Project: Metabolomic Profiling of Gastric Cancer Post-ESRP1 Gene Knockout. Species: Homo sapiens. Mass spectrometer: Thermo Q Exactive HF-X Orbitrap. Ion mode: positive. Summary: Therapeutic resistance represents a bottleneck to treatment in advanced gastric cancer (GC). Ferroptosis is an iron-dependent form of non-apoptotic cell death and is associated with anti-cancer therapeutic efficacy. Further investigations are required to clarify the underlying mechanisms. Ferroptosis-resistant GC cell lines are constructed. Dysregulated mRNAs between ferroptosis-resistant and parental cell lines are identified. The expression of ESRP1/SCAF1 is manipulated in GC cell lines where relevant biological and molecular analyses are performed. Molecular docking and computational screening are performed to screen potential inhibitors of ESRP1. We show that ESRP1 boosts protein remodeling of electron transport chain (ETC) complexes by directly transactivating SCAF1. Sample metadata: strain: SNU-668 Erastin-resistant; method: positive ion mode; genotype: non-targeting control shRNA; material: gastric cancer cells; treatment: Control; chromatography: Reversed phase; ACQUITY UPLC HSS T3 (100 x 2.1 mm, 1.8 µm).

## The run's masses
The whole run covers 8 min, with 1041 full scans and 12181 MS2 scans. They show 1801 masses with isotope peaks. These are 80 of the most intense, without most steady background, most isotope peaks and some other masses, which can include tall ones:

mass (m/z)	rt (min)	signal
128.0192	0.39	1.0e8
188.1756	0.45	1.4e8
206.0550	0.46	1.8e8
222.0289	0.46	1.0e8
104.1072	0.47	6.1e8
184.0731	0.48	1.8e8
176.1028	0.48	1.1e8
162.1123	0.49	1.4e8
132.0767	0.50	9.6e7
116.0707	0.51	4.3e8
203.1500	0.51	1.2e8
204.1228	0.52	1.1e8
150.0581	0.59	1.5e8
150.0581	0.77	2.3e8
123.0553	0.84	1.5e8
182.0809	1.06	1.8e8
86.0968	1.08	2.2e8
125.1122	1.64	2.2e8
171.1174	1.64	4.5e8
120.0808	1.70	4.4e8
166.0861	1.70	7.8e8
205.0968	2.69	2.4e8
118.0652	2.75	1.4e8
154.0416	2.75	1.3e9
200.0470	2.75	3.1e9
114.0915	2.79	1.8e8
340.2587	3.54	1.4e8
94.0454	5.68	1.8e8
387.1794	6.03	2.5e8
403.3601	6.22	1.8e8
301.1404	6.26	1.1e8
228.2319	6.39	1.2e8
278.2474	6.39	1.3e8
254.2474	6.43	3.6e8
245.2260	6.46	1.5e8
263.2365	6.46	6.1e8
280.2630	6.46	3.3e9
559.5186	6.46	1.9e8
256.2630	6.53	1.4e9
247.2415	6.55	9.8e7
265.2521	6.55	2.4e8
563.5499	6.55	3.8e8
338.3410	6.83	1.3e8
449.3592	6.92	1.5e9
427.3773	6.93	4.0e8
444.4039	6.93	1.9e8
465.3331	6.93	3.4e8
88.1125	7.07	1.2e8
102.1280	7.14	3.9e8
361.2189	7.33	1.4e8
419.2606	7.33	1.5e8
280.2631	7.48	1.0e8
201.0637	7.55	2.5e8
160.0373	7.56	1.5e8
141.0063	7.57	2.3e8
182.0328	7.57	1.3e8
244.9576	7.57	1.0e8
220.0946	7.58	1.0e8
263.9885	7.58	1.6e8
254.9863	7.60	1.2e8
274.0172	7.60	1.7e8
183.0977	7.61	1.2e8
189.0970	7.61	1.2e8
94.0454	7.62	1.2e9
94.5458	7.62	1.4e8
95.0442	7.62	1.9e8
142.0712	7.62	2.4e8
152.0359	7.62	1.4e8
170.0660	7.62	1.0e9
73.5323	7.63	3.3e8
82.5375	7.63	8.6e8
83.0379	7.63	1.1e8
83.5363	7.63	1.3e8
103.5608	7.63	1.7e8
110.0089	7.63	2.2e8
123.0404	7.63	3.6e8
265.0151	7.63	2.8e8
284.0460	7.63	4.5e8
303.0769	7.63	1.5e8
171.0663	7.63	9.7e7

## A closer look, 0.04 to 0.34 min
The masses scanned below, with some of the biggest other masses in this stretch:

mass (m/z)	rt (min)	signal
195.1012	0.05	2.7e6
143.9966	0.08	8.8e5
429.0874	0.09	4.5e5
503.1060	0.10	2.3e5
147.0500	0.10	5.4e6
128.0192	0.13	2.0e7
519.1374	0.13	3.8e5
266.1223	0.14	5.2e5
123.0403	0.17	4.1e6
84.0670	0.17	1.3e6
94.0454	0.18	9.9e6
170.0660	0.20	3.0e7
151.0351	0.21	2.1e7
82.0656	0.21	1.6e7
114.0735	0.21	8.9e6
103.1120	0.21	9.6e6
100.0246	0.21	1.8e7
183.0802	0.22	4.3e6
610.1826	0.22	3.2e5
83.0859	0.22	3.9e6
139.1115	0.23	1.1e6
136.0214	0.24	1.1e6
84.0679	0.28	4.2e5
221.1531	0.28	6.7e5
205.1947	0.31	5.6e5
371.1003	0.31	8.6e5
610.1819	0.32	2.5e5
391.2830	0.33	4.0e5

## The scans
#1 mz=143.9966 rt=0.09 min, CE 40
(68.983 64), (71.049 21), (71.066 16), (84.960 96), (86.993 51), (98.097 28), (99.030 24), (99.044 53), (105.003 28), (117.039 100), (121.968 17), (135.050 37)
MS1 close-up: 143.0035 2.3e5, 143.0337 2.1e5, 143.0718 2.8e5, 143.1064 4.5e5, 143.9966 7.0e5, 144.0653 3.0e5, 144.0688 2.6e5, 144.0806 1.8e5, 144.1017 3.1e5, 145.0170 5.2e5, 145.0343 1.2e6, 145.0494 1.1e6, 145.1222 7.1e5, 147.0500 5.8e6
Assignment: Unassigned. The spectrum may be mixed.

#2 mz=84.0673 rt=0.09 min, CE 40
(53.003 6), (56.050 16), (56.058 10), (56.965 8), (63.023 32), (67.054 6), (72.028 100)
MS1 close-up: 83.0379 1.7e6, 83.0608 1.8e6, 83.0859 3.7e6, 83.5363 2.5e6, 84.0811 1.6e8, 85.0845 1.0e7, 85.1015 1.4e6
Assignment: No confident match or formula. The spectrum may be mixed.

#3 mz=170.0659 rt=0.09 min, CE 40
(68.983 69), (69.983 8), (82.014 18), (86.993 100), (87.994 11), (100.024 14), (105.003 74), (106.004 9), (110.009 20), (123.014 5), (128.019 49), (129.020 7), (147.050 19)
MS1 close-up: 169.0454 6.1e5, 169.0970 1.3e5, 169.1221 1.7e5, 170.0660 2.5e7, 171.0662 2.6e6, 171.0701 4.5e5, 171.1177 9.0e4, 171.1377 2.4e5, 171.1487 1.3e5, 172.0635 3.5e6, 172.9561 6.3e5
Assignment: Probably not a sample metabolite as such: magnesium adduct ion, MgC6H12NO3+.

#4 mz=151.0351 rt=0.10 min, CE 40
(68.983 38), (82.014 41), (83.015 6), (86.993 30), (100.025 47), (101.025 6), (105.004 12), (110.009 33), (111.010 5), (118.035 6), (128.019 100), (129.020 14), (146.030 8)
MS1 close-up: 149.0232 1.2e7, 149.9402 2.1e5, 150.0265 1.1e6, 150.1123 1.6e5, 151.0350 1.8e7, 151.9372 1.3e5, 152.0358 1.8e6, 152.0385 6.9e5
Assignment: Probably not a sample metabolite as such: magnesium adduct ion, MgC5H7N2O2+.

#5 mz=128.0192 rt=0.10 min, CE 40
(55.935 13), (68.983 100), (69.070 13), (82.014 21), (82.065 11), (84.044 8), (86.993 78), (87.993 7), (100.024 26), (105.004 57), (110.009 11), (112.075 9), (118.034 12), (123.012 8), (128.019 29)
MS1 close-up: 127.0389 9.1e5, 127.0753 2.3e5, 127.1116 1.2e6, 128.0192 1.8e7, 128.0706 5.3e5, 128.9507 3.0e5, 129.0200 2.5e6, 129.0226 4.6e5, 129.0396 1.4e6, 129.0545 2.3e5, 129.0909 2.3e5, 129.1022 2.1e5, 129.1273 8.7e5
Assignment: Probably not a sample metabolite as such: magnesium adduct ion, MgC3H6NO3+.

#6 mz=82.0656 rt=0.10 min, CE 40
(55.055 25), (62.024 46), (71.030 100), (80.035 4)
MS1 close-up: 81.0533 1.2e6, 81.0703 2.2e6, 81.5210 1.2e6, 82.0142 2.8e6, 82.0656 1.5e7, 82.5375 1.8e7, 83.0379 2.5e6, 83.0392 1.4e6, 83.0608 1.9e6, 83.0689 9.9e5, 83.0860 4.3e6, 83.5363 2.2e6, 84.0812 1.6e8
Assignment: Fragments with one fitting formula: 55.055 C4H7+. The spectrum may be mixed.

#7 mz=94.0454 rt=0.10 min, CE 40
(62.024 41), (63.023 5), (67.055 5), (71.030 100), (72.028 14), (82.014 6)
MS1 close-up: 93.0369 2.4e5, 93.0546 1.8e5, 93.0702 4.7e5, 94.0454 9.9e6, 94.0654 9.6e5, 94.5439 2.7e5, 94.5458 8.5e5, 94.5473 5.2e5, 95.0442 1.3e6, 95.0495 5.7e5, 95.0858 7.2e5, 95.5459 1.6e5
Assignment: Unknown.

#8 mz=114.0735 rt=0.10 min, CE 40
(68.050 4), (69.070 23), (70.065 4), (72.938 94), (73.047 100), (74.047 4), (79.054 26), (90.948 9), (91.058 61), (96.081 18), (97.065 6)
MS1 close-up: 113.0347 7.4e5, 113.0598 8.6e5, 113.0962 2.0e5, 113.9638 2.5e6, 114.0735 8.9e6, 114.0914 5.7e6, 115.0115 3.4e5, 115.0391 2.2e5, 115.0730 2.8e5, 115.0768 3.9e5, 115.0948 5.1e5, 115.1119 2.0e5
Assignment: No annotation.

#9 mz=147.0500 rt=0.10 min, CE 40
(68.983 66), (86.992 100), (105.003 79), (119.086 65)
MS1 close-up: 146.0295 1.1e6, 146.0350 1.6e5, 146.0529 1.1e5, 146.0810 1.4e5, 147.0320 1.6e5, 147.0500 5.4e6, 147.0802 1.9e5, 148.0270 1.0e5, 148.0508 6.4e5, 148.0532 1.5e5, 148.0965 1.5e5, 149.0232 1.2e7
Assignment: Probably not a sample metabolite as such: magnesium adduct ion, MgC4H11O4+. A better scan would help confirm this.

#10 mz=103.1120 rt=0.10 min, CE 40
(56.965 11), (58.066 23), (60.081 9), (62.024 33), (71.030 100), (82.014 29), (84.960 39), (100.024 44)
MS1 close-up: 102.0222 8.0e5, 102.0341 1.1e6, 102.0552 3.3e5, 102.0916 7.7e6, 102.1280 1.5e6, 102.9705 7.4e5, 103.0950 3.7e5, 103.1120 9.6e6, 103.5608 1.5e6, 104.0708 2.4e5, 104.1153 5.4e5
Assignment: Best ion formula, uncertain: C6H15O+. Another ion of the same compound would help confirm this. Some main peaks are unassigned, so the spectrum may be mixed.

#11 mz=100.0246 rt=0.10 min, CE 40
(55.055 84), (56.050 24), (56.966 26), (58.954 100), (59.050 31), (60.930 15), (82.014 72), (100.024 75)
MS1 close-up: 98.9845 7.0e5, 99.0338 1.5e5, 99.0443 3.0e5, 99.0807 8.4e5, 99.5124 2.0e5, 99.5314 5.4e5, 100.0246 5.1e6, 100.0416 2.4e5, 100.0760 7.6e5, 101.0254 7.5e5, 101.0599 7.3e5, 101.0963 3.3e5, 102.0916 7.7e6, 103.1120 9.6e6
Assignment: Mass differences fit H2O to 82.014.

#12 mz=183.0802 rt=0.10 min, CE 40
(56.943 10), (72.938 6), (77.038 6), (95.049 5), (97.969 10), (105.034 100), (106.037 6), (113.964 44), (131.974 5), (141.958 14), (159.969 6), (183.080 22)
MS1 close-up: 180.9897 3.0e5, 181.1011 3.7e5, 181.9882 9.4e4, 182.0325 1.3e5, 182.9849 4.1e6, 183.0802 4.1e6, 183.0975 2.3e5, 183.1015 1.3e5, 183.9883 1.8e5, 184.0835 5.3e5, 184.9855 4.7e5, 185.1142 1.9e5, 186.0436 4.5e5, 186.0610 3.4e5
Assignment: [M+H]+ of C13H10O; a weak lead is Benzophenone, O=C(c1ccccc1)c1ccccc1 or something close to it. The spectrum may be mixed.
Ranked candidates for C13H10O [M+H]+:
Benzophenone, O=C(c1ccccc1)c1ccccc1: 0.48
something else: 0.52
Peak formulas, by exact mass:
77.038 C6H5+ (loss of C7H6O)
95.049 C6H7O+ (loss of C7H4)
105.034 C7H5O+ (loss of C6H6)
183.080 C13H11O+ precursor

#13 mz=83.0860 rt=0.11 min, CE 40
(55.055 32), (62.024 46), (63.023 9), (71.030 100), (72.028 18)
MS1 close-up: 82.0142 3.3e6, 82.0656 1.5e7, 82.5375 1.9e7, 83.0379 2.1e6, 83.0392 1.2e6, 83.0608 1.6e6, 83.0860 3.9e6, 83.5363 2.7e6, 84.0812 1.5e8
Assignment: Mass differences fit C2H4 to 55.055. Fragments with one fitting formula: 55.055 C4H7+. The spectrum may be mixed.

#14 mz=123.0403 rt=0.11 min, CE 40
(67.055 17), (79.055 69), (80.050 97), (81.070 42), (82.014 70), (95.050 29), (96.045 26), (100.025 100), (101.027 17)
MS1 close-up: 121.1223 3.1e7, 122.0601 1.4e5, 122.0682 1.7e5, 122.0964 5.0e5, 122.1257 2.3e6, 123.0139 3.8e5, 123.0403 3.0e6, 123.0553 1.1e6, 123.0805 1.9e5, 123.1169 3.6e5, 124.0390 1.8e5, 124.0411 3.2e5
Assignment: Probably not a sample metabolite as such: magnesium adduct ion, MgC4H7N2O+.

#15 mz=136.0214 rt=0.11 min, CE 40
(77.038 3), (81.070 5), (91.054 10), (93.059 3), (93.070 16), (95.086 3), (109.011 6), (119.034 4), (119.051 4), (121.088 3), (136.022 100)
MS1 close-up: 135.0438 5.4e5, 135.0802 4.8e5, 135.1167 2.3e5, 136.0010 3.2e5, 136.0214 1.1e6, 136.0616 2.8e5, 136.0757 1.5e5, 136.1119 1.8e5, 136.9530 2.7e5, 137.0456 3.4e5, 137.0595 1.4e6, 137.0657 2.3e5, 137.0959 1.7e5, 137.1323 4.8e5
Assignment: Best ion formula, uncertain: C7H6NS+. The call may need more than this one scan.

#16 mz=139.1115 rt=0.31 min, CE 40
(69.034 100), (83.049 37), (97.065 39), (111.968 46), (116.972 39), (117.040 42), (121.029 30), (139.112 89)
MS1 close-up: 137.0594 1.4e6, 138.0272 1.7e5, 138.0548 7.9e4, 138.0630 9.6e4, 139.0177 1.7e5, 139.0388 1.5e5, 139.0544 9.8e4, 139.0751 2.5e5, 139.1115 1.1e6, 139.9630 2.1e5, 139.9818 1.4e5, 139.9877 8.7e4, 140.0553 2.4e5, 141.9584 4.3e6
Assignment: Ion formula C9H15O+; adduct and structure open.
Ranked candidates for C9H14O [M+H]+:
2-pentylfuran, CCCCCc1ccco1: 0.40
Isophorone, CC1=CC(=O)CC(C)(C)C1: 0.10
something else: 0.50
Peak formulas, by exact mass:
69.034 C4H5O+ (loss of C5H10)
83.049 C5H7O+ (loss of C4H8)
97.065 C6H9O+ (loss of C3H6)
139.112 C9H15O+ precursor

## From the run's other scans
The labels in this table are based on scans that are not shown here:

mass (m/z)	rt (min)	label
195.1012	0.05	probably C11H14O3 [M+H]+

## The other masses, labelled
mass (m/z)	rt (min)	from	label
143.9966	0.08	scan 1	not assigned
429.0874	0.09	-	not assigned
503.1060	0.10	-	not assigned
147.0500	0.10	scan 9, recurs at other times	probably a magnesium adduct ion (perhaps background, or a peak's tail)
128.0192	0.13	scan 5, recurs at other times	probably a magnesium adduct ion (perhaps background, or a peak's tail)
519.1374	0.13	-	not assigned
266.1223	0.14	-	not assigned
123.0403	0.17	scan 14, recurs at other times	probably a magnesium adduct ion (perhaps background, or a peak's tail)
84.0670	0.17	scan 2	not assigned
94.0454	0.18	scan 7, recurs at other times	not assigned (perhaps background, or a peak's tail)
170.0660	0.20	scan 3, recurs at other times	probably a magnesium adduct ion (perhaps background, or a peak's tail)
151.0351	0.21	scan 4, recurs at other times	probably a magnesium adduct ion (perhaps background, or a peak's tail)
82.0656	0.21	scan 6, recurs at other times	not assigned (perhaps background, or a peak's tail)
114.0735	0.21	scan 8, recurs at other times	not assigned (perhaps background, or a peak's tail)
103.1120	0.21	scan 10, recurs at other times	tentatively C6H15O+ (the spectrum may be mixed) (perhaps background, or a peak's tail)
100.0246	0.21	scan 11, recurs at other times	not assigned (perhaps background, or a peak's tail)
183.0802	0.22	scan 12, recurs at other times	tentatively Benzophenone or an isomer, C13H10O [M+H]+ (the spectrum may be mixed), usually a lab contaminant (perhaps background, or a peak's tail)
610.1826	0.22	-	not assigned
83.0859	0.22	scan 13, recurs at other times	not assigned (perhaps background, or a peak's tail)
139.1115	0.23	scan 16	C9H15O+
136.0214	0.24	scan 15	tentatively C7H6NS+
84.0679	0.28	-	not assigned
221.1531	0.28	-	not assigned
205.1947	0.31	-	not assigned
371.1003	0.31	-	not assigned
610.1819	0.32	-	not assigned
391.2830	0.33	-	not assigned